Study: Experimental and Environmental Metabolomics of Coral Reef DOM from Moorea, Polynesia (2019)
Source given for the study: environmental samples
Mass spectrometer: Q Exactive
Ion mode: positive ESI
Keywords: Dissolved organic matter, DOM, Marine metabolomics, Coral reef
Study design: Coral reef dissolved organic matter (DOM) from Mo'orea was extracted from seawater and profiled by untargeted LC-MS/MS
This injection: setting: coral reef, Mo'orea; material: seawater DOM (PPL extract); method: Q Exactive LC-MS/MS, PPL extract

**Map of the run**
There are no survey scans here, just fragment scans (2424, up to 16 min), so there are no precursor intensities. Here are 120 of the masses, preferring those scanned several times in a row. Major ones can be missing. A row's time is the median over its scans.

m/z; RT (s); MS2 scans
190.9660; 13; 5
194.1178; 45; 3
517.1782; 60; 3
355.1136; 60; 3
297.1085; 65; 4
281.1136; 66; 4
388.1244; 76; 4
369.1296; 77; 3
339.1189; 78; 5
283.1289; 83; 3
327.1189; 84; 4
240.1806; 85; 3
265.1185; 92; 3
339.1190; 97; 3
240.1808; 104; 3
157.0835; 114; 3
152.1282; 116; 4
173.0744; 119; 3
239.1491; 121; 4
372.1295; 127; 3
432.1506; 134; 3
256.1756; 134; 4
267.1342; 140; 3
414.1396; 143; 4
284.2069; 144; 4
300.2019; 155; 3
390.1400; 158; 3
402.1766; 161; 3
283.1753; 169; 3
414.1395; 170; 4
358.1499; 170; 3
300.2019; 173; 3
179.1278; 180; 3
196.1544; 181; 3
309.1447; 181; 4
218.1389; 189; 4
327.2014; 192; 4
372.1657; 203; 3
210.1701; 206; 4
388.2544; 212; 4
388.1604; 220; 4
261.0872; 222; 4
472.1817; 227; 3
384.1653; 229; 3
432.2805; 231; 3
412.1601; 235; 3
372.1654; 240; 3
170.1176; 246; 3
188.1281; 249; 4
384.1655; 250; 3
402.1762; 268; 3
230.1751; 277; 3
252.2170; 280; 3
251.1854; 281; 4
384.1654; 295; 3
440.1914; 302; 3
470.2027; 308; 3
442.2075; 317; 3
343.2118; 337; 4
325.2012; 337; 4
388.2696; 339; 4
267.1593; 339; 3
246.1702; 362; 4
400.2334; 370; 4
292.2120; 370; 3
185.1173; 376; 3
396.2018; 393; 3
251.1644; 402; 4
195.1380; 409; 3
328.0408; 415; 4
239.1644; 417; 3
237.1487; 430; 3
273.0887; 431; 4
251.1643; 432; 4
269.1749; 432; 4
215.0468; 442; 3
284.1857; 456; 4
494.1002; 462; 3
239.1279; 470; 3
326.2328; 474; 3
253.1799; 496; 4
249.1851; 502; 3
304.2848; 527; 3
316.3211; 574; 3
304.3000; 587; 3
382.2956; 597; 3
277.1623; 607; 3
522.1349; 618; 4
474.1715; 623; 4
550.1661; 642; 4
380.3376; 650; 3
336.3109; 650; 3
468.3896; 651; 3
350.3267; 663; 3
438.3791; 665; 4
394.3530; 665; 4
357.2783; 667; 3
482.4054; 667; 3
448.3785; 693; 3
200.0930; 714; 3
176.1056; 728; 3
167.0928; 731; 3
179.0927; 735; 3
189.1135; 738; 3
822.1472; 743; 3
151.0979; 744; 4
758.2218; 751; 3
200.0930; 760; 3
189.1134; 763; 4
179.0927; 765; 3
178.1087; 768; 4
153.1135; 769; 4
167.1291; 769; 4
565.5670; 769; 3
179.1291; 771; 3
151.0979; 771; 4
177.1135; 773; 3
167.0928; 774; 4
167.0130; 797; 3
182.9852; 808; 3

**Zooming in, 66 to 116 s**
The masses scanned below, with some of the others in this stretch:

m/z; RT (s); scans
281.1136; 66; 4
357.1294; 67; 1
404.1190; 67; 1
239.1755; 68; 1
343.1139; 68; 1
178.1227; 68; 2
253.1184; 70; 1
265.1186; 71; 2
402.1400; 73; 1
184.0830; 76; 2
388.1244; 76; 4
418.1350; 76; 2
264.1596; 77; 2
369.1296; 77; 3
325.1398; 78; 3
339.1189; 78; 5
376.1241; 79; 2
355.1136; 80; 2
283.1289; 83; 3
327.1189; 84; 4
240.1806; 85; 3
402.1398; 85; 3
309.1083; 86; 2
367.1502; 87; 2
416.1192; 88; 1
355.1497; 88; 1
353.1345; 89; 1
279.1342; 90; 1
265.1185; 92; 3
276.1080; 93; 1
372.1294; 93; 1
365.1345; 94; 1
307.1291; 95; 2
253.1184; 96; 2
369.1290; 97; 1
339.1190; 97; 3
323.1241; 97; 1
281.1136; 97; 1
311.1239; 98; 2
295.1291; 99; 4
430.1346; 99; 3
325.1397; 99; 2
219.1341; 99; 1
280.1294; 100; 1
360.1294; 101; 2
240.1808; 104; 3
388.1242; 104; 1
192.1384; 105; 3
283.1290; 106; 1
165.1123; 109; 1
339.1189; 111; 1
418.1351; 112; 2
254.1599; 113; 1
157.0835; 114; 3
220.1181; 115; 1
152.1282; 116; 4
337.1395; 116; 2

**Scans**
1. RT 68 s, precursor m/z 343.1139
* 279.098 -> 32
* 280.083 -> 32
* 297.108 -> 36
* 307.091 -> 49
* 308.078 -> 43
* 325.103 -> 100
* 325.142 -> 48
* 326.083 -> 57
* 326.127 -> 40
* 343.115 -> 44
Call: Tentative composition C14H19N2O8+.
Peak formulas, by exact mass: 279.098 = C13H15N2O5+ loss of CH2O2 + H2O; 297.108 = C13H17N2O6+ loss of CH2O2; 325.103 = C14H17N2O7+ loss of H2O; 343.115 = C14H19N2O8+ (precursor)

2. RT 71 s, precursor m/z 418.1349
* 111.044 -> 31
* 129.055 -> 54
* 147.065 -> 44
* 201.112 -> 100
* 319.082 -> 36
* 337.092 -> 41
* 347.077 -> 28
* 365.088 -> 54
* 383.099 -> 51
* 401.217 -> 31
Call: Ion C17H24NO11+, likely [M+NH4]+ of C17H20O11; structure open.
Peak formulas, by exact mass: 111.044 = C6H7O2+; 129.055 = C6H9O3+; 147.065 = C6H11O4+; 201.112 = C10H17O4+; 319.082 = C16H15O7+; 337.092 = C16H17O8+; 347.077 = C17H15O8+; 365.088 = C17H17O9+ loss of 2 H2O + NH3

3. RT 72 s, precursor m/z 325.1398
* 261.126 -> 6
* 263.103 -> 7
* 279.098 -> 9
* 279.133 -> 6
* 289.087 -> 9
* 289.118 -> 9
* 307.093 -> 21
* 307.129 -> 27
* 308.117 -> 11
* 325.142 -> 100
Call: Ion C15H21N2O6+, likely [M+H]+ of C15H20N2O6; structure open. A better scan would help confirm this.
Peak formulas, by exact mass: 263.103 = C13H15N2O4+ loss of C2H6O2; 279.098 = C13H15N2O5+ loss of C2H6O; 279.133 = C14H19N2O4+ loss of CH2O2; 289.118 = C15H17N2O4+ loss of 2 H2O; 307.129 = C15H19N2O5+ loss of H2O; 325.142 = C15H21N2O6+ (precursor)

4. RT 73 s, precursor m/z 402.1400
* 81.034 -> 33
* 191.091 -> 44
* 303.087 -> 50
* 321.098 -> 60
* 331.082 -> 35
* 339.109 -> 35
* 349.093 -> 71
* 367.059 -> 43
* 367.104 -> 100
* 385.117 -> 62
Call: Ion formula C17H24NO10+; adduct and structure open.
Peak formulas, by exact mass: 81.034 = C5H5O+; 191.091 = C8H15O5+; 303.087 = C16H15O6+; 321.098 = C16H17O7+; 331.082 = C17H15O7+

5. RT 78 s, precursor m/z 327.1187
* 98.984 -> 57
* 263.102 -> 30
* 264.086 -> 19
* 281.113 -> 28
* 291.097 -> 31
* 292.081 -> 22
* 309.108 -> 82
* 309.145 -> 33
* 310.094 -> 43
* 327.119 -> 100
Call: Ion formula C14H19N2O7+; adduct and structure open.

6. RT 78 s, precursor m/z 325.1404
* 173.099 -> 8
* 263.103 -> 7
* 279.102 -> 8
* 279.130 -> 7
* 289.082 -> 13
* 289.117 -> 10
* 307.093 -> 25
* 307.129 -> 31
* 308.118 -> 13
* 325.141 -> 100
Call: Ion C15H21N2O6+, likely [M+H]+ of C15H20N2O6; structure open.

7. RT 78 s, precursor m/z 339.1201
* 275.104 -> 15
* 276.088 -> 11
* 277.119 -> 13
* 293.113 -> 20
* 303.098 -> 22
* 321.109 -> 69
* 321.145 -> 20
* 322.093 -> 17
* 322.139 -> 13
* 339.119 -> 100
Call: Ion C15H19N2O7+, likely [M+H]+ of C15H18N2O7; structure open.
Peak formulas, by exact mass: 275.104 = C14H15N2O4+ loss of CH2O2 + H2O; 276.088 = C14H14NO5+ loss of CH5NO2; 277.119 = C14H17N2O4+ loss of CH2O3; 293.113 = C14H17N2O5+ loss of CH2O2; 303.098 = C15H15N2O5+ loss of 2 H2O; 321.109 = C15H17N2O6+ loss of H2O; 322.093 = C15H16NO7+ loss of NH3; 339.119 = C15H19N2O7+ (precursor)

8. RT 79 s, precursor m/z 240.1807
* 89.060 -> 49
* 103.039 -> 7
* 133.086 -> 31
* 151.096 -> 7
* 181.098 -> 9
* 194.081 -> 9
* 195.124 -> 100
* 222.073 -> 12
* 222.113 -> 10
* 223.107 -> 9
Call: Ion C10H26NO5+, likely [M+NH4]+ of C10H22O5; structure open. A better scan would help confirm this.
Peak formulas, by exact mass: 89.060 = C4H9O2+; 103.039 = C4H7O3+; 151.096 = C6H15O4+ loss of C4H11NO; 195.124 = C8H19O5+ loss of C2H7N

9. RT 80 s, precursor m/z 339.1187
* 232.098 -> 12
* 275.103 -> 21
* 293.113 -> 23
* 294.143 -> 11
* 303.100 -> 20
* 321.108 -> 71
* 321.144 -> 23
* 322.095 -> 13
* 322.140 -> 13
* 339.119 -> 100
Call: Ion C15H19N2O7+, likely [M+H]+ of C15H18N2O7; structure open.
Peak formulas, by exact mass: 232.098 = C13H14NO3+; 275.103 = C14H15N2O4+ loss of CH2O2 + H2O; 293.113 = C14H17N2O5+ loss of CH2O2; 321.108 = C15H17N2O6+ loss of H2O; 339.119 = C15H19N2O7+ (precursor)

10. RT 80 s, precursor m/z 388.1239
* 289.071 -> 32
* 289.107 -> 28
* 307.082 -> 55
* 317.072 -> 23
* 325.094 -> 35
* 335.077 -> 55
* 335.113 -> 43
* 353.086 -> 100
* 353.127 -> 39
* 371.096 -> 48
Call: Ion C16H22NO10+, likely [M+NH4]+ of C16H18O10; structure open.

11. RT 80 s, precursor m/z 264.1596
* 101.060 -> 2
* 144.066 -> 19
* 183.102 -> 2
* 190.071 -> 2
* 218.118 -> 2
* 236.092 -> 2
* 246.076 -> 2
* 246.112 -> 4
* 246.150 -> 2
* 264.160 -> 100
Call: Tentative composition C15H22NO3+.
Peak formulas, by exact mass: 101.060 = C5H9O2+; 144.066 = C6H10NO3+; 183.102 = C10H15O3+ loss of C5H7N; 218.118 = C13H16NO2+ loss of C2H6O; 246.150 = C15H20NO2+ loss of H2O; 264.160 = C15H22NO3+ (precursor)

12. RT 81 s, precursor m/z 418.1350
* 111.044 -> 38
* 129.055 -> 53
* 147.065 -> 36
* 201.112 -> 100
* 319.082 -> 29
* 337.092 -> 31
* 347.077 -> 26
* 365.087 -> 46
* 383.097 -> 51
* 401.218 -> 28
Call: Ion C17H24NO11+, likely [M+NH4]+ of C17H20O11; structure open.
Peak formulas, by exact mass: 111.044 = C6H7O2+; 129.055 = C6H9O3+; 147.065 = C6H11O4+; 201.112 = C10H17O4+; 319.082 = C16H15O7+; 337.092 = C16H17O8+; 347.077 = C17H15O8+; 365.087 = C17H17O9+ loss of 2 H2O + NH3; 383.097 = C17H19O10+ loss of H2O + NH3

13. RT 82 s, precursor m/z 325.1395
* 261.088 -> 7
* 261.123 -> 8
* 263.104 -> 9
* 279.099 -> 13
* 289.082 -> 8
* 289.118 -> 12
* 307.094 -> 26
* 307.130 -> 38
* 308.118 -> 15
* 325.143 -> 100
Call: Neutral losses: H2O to 307.130, 2 H2O to 289.118, CH2O2 + H2O to 261.123. Formula: undetermined. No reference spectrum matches.

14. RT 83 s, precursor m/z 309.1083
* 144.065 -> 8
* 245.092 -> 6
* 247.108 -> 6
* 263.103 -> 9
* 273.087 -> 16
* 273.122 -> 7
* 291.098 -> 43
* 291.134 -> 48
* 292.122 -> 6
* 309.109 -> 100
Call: Ion C14H17N2O6+, likely [M+H]+ of C14H16N2O6; structure open.
Peak formulas, by exact mass: 144.065 = C6H10NO3+; 245.092 = C13H13N2O3+ loss of CH2O2 + H2O; 247.108 = C13H15N2O3+ loss of CH2O3; 263.103 = C13H15N2O4+ loss of CH2O2; 273.087 = C14H13N2O4+ loss of 2 H2O; 291.098 = C14H15N2O5+ loss of H2O; 309.109 = C14H17N2O6+ (precursor)
Possible structures for C14H16N2O6 [M+H]+ (probability): 0.10 Indicaxanthin, O=C([O-])C1=CC(=CC=[N+]2CCCC2C(=O)O)CC(C(=O)O)N1; 0.90 none of these

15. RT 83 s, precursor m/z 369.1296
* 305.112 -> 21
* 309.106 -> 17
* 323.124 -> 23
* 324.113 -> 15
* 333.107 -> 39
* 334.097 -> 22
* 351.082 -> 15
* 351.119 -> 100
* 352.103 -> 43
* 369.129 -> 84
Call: Ion formula C16H21N2O8+; adduct and structure open. A better scan would help confirm this.

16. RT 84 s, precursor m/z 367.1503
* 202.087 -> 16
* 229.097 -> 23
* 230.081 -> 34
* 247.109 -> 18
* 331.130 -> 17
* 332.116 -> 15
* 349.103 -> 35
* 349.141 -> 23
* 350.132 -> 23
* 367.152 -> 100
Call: Neutral losses: H2O to 349.141, 2 H2O to 331.130. Formula: undetermined. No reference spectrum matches.

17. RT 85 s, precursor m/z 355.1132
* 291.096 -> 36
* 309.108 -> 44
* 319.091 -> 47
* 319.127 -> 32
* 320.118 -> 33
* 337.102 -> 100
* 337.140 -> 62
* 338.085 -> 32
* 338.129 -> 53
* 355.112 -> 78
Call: Ion C15H19N2O8+, likely [M+H]+ of C15H18N2O8; structure open.
Peak formulas, by exact mass: 291.096 = C11H17NO8+•; 309.108 = C14H17N2O6+ loss of CH2O2; 337.102 = C15H17N2O7+ loss of H2O; 355.112 = C15H19N2O8+ (precursor)

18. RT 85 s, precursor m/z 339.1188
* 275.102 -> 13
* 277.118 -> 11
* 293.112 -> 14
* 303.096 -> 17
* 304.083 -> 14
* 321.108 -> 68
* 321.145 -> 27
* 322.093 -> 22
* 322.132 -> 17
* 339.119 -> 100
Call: Ion C15H19N2O7+, likely [M+H]+ of C15H18N2O7; structure open.
Peak formulas, by exact mass: 277.118 = C14H17N2O4+ loss of CH2O3; 304.083 = C15H14NO6+ loss of H2O + NH3; 321.108 = C15H17N2O6+ loss of H2O; 322.093 = C15H16NO7+ loss of NH3; 339.119 = C15H19N2O7+ (precursor)

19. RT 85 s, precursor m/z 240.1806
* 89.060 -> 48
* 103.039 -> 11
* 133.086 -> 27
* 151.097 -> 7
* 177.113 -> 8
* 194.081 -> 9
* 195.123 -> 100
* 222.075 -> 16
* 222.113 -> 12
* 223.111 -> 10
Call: Ion C10H26NO5+, likely [M+NH4]+ of C10H22O5; structure open. A better scan would help confirm this.
Peak formulas, by exact mass: 89.060 = C4H9O2+; 103.039 = C4H7O3+; 151.097 = C6H15O4+ loss of C4H11NO; 177.113 = C8H17O4+; 195.123 = C8H19O5+ loss of C2H7N

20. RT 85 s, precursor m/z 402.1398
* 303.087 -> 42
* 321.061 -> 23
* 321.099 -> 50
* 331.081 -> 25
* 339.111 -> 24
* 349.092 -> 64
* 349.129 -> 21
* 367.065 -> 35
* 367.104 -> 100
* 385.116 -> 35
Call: Ion C17H24NO10+, likely [M+NH4]+ of C17H20O10; structure open.

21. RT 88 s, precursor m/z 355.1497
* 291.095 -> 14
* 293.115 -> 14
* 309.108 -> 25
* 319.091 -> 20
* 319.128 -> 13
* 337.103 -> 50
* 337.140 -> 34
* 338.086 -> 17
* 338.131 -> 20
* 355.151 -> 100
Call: Tentative composition C16H23N2O7+. This ion alone may not settle the call.

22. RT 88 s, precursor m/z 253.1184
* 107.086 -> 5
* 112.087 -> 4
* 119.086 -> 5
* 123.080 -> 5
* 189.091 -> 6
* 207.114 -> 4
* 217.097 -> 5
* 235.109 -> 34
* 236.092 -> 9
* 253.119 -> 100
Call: Ion formula C12H17N2O4+; adduct and structure open.
Peak formulas, by exact mass: 107.086 = C8H11+; 119.086 = C9H11+; 123.080 = C8H11O+; 217.097 = C12H13N2O2+ loss of 2 H2O; 236.092 = C12H14NO4+ loss of NH3; 253.119 = C12H17N2O4+ (precursor)
Possible structures for C12H16N2O4 [M+H]+ (probability): 0.19 3-ethyl-2,5-pyrazinedipropanoic acid, CCc1nc(CCC(=O)O)cnc1CCC(=O)O; 0.04 2-amino-5-(4-methoxyanilino)-5-oxopentanoic acid, COc1ccc(NC(=O)CCC(N)C(=O)O)cc1; 0.77 none of these

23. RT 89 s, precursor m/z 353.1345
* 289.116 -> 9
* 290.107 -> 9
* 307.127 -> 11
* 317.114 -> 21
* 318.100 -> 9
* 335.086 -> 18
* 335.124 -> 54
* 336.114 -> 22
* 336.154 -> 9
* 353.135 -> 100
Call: Tentative composition C16H21N2O7+.
Peak formulas, by exact mass: 289.116 = C12H19NO7+•; 317.114 = C16H17N2O5+ loss of 2 H2O; 335.124 = C16H19N2O6+ loss of H2O; 353.135 = C16H21N2O7+ (precursor)

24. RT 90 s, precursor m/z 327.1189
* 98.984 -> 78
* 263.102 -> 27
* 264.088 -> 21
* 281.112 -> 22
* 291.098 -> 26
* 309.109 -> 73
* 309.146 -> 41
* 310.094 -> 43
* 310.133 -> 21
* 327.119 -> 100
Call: Ion formula C14H19N2O7+; adduct and structure open.
Peak formulas, by exact mass: 281.112 = C13H17N2O5+ loss of CH2O2; 291.098 = C14H15N2O5+ loss of 2 H2O; 309.109 = C14H17N2O6+ loss of H2O; 327.119 = C14H19N2O7+ (precursor)

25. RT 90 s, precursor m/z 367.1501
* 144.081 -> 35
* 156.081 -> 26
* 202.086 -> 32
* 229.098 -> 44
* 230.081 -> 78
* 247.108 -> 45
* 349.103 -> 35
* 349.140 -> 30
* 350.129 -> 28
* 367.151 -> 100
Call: [M+H]+ of C17H22N2O7; best candidate, uncertain: Tryptophan 2-C-mannoside, NC(Cc1c(C2OC(CO)C(O)C(O)C2O)[nH]c2ccccc12)C(=O)O.
Peak formulas, by exact mass: 144.081 = C10H10N+; 156.081 = C11H10N+; 202.086 = C12H12NO2+; 230.081 = C13H12NO3+; 247.108 = C13H15N2O3+; 349.140 = C17H21N2O6+ loss of H2O; 367.151 = C17H23N2O7+ (precursor)
Possible structures for C17H22N2O7 [M+H]+ (probability): 0.59 Tryptophan 2-C-mannoside, NC(Cc1c(C2OC(CO)C(O)C(O)C2O)[nH]c2ccccc12)C(=O)O; 0.10 O=C(O)C1Cc2c([nH]c3ccccc23)C(C(O)C(O)C(O)C(O)CO)N1; 0.06 1-beta-D-Glucopyranosyl-L-tryptophan, NC(Cc1cn(C2OC(CO)C(O)C(O)C2O)c2ccccc12)C(=O)O; 0.25 none of these

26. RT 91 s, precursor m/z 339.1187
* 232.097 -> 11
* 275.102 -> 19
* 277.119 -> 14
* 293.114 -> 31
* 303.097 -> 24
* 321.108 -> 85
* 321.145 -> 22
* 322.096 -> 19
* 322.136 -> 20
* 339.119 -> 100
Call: Ion C15H19N2O7+, likely [M+H]+ of C15H18N2O7; structure open.
Peak formulas, by exact mass: 232.097 = C13H14NO3+; 277.119 = C14H17N2O4+ loss of CH2O3; 293.114 = C14H17N2O5+ loss of CH2O2; 303.097 = C15H15N2O5+ loss of 2 H2O; 321.108 = C15H17N2O6+ loss of H2O; 339.119 = C15H19N2O7+ (precursor)

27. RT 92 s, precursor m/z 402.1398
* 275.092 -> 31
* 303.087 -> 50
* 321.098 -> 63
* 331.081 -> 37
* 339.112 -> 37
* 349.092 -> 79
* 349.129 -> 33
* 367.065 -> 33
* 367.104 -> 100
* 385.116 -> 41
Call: Ion C17H24NO10+, likely [M+NH4]+ of C17H20O10; structure open.
Peak formulas, by exact mass: 275.092 = C15H15O5+; 303.087 = C16H15O6+; 321.098 = C16H17O7+; 331.081 = C17H15O7+; 349.092 = C17H17O8+ loss of 2 H2O + NH3

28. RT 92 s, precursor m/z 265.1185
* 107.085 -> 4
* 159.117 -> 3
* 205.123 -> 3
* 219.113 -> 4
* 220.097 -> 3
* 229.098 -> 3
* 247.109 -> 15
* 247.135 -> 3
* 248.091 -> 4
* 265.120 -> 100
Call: Ion formula C13H17N2O4+; adduct and structure open.
Peak formulas, by exact mass: 107.085 = C8H11+; 159.117 = C12H15+; 219.113 = C12H15N2O2+ loss of CH2O2; 220.097 = C12H14NO3+ loss of CH3NO; 229.098 = C13H13N2O2+ loss of 2 H2O; 248.091 = C13H14NO4+ loss of NH3; 265.120 = C13H17N2O4+ (precursor)

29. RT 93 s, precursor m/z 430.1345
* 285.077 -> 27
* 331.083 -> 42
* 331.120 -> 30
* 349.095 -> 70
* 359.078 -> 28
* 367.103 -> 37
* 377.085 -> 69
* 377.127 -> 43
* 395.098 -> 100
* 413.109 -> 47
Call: Ion C18H24NO11+, likely [M+NH4]+ of C18H20O11; structure open.

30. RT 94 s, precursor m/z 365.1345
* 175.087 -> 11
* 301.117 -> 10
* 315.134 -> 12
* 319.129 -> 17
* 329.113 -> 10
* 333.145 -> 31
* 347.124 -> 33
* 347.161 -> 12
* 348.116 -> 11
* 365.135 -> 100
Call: Ion formula C17H21N2O7+; adduct and structure open. A better scan would help confirm this.
Peak formulas, by exact mass: 175.087 = C10H11N2O+; 319.129 = C16H19N2O5+ loss of CH2O2; 329.113 = C17H17N2O5+ loss of 2 H2O; 347.124 = C17H19N2O6+ loss of H2O; 365.135 = C17H21N2O7+ (precursor)

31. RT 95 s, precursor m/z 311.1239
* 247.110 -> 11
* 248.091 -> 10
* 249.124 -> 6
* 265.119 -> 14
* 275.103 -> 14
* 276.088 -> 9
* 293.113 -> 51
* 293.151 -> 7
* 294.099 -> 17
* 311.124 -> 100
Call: Ion C14H19N2O6+, likely [M+H]+ of C14H18N2O6; structure open.
Peak formulas, by exact mass: 249.124 = C13H17N2O3+ loss of CH2O3; 265.119 = C13H17N2O4+ loss of CH2O2; 275.103 = C14H15N2O4+ loss of 2 H2O; 276.088 = C14H14NO5+ loss of H2O + NH3; 293.113 = C14H17N2O5+ loss of H2O; 311.124 = C14H19N2O6+ (precursor)

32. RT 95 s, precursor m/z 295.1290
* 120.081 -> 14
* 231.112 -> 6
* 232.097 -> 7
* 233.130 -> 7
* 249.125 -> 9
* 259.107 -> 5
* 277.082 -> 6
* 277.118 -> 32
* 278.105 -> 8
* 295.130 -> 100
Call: Ion formula C14H19N2O5+; adduct and structure open.
Peak formulas, by exact mass: 120.081 = C8H10N+; 231.112 = C13H15N2O2+ loss of CH2O2 + H2O; 232.097 = C13H14NO3+ loss of CH5NO2; 277.118 = C14H17N2O4+ loss of H2O; 295.130 = C14H19N2O5+ (precursor)

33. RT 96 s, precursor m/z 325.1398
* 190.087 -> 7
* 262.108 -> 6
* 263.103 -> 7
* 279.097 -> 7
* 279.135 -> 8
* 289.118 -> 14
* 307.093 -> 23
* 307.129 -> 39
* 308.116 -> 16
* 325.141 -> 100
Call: Ion C15H21N2O6+, likely [M+H]+ of C15H20N2O6; structure open.
Peak formulas, by exact mass: 190.087 = C11H12NO2+; 262.108 = C14H16NO4+ loss of CH5NO2; 263.103 = C13H15N2O4+ loss of C2H6O2; 289.118 = C15H17N2O4+ loss of 2 H2O; 307.129 = C15H19N2O5+ loss of H2O; 325.141 = C15H21N2O6+ (precursor)

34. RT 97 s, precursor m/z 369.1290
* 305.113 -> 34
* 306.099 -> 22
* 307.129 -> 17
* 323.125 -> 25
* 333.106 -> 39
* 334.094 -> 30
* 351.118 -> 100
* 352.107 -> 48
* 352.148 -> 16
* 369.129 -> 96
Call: Tentative composition C16H21N2O8+. A better scan would help confirm this.

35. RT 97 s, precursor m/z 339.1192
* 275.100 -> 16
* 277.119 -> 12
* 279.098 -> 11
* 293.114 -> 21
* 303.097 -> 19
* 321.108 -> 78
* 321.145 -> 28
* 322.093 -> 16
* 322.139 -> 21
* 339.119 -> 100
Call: Ion C15H19N2O7+, likely [M+H]+ of C15H18N2O7; structure open.
Peak formulas, by exact mass: 275.100 = C11H17NO7+•; 277.119 = C14H17N2O4+ loss of CH2O3; 279.098 = C13H15N2O5+ loss of C2H4O2; 293.114 = C14H17N2O5+ loss of CH2O2; 303.097 = C15H15N2O5+ loss of 2 H2O; 321.108 = C15H17N2O6+ loss of H2O; 322.093 = C15H16NO7+ loss of NH3; 339.119 = C15H19N2O7+ (precursor)

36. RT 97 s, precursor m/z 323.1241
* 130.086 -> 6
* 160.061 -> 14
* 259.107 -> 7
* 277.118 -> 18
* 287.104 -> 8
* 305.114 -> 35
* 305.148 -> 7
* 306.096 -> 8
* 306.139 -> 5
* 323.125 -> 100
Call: Ion formula C15H19N2O6+; adduct and structure open.
Peak formulas, by exact mass: 130.086 = C6H12NO2+; 160.061 = C6H10NO4+; 277.118 = C14H17N2O4+ loss of CH2O2; 305.114 = C15H17N2O5+ loss of H2O; 323.125 = C15H19N2O6+ (precursor)

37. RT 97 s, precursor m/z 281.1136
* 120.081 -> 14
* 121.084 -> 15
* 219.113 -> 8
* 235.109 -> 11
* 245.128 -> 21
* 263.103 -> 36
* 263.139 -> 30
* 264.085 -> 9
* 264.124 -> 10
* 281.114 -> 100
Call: Ion formula C13H17N2O5+; adduct and structure open.
Peak formulas, by exact mass: 120.081 = C8H10N+; 219.113 = C12H15N2O2+ loss of CH2O3; 235.109 = C12H15N2O3+ loss of CH2O2; 263.103 = C13H15N2O4+ loss of H2O; 281.114 = C13H17N2O5+ (precursor)

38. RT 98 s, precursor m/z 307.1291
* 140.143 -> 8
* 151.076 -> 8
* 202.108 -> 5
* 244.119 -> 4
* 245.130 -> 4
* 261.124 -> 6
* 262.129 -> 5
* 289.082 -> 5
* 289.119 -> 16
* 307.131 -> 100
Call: Ion formula C15H19N2O5+; adduct and structure open.
Peak formulas, by exact mass: 151.076 = C9H11O2+; 202.108 = C9H16NO4+; 261.124 = C14H17N2O3+ loss of CH2O2; 289.119 = C15H17N2O4+ loss of H2O; 307.131 = C15H19N2O5+ (precursor)

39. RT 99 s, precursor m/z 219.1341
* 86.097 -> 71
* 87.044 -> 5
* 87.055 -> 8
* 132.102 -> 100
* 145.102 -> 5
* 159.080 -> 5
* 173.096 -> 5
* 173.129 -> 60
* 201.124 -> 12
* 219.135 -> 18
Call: [M+H]+ of C9H18N2O4; a weak lead is Serylleucine, CC(C)CC(NC(=O)C(N)CO)C(=O)O or something close to it. Class: Carboxylic acids and derivatives.
Peak formulas, by exact mass: 86.097 = C5H12N+; 87.044 = C4H7O2+; 87.055 = C3H7N2O+; 132.102 = C6H14NO2+ loss of C3H5NO2; 173.129 = C8H17N2O2+ loss of CH2O2; 201.124 = C9H17N2O3+ loss of H2O; 219.135 = C9H19N2O4+ (precursor)

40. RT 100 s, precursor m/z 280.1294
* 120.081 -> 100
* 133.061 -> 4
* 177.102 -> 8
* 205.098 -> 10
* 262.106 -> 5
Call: Likely Phe-Gly-Gly, NC(Cc1ccccc1)C(=O)NCC(=O)NCC(=O)O or a close isomer (C13H17N3O4, [M+H]+). Class: Polypeptides.
Peak formulas, by exact mass: 120.081 = C8H10N+; 133.061 = C4H9N2O3+; 177.102 = C10H13N2O+; 205.098 = C11H13N2O2+ loss of C2H5NO2

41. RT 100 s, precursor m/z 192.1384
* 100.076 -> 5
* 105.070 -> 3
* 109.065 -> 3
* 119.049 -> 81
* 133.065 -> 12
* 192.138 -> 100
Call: Ion formula C12H18NO+; adduct and structure open.
Peak formulas, by exact mass: 100.076 = C5H10NO+ loss of C7H8; 105.070 = C8H9+ loss of C4H9NO; 119.049 = C8H7O+ loss of C4H11N; 133.065 = C9H9O+ loss of C3H9N; 192.138 = C12H18NO+ (precursor)

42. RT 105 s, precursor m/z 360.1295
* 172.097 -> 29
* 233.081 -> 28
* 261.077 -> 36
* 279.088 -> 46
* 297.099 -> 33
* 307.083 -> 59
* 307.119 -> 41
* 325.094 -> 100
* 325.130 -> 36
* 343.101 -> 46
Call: Ion formula C15H22NO9+; adduct and structure open.

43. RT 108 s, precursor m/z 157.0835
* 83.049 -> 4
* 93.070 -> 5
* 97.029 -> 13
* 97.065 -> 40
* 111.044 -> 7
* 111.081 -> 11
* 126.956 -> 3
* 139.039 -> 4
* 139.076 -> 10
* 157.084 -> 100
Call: Tentative composition C6H14NaO3+. This ion alone may not settle the call.

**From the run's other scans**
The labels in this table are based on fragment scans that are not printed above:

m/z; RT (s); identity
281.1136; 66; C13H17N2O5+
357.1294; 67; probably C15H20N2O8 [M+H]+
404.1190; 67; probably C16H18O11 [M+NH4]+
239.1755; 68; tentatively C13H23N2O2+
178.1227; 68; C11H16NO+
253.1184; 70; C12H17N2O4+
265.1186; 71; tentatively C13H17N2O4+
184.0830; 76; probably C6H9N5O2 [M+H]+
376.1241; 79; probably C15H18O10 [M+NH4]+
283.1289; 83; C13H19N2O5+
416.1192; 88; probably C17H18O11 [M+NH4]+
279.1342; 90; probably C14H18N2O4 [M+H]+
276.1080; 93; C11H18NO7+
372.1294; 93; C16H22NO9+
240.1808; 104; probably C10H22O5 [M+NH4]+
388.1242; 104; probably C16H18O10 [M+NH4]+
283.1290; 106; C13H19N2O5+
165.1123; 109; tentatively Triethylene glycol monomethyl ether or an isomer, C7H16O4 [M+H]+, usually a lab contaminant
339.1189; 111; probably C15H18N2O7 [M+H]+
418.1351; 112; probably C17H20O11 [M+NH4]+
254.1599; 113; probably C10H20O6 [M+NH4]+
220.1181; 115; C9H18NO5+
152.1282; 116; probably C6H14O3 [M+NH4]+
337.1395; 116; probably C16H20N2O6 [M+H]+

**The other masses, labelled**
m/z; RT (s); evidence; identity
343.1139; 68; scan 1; tentatively C14H19N2O8+
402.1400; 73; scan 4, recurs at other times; C17H24NO10+ (perhaps background, or a peak's tail)
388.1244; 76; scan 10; probably C16H18O10 [M+NH4]+
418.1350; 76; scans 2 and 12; probably C17H20O11 [M+NH4]+
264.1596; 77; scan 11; tentatively C15H22NO3+
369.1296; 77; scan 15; probably C16H21N2O8+
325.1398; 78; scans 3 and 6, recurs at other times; probably C15H20N2O6 [M+H]+ (perhaps background, or a peak's tail)
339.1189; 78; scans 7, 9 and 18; probably C15H18N2O7 [M+H]+
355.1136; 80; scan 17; probably C15H18N2O8 [M+H]+
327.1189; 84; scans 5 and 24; probably C14H19N2O7+
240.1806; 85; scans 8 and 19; probably C10H22O5 [M+NH4]+
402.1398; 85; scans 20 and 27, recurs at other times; probably C17H20O10 [M+NH4]+ (perhaps background, or a peak's tail)
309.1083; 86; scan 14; probably C14H16N2O6 [M+H]+
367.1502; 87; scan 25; tentatively Tryptophan 2-C-mannoside, C17H22N2O7 [M+H]+
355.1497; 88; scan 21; tentatively C16H23N2O7+
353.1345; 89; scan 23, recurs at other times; tentatively C16H21N2O7+ (perhaps background, or a peak's tail)
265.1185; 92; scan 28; C13H17N2O4+
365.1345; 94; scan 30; probably C17H21N2O7+
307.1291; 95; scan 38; C15H19N2O5+
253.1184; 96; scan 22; C12H17N2O4+
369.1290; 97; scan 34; tentatively C16H21N2O8+
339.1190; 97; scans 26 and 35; probably C15H18N2O7 [M+H]+
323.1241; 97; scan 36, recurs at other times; C15H19N2O6+ (perhaps background, or a peak's tail)
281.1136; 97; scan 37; C13H17N2O5+
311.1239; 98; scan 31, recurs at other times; probably C14H18N2O6 [M+H]+ (perhaps background, or a peak's tail)
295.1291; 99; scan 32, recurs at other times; C14H19N2O5+ (perhaps background, or a peak's tail)
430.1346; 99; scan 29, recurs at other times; probably C18H20O11 [M+NH4]+ (perhaps background, or a peak's tail)
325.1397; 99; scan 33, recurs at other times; probably C15H20N2O6 [M+H]+ (perhaps background, or a peak's tail)
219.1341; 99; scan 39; tentatively Serylleucine or an isomer, C9H18N2O4 [M+H]+
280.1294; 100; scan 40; likely Phe-Gly-Gly or an isomer, C13H17N3O4 [M+H]+
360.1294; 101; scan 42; probably C15H22NO9+
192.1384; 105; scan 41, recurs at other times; C12H18NO+ (perhaps background, or a peak's tail)
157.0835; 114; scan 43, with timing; probably [M+Na]+ of the molecule that gives 152.1282 (C6H14O3)

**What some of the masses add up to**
- At 116 s, 2 masses probably come from one molecule, C6H14O3: 152.1282 [M+NH4]+ and 157.0835 [M+Na]+.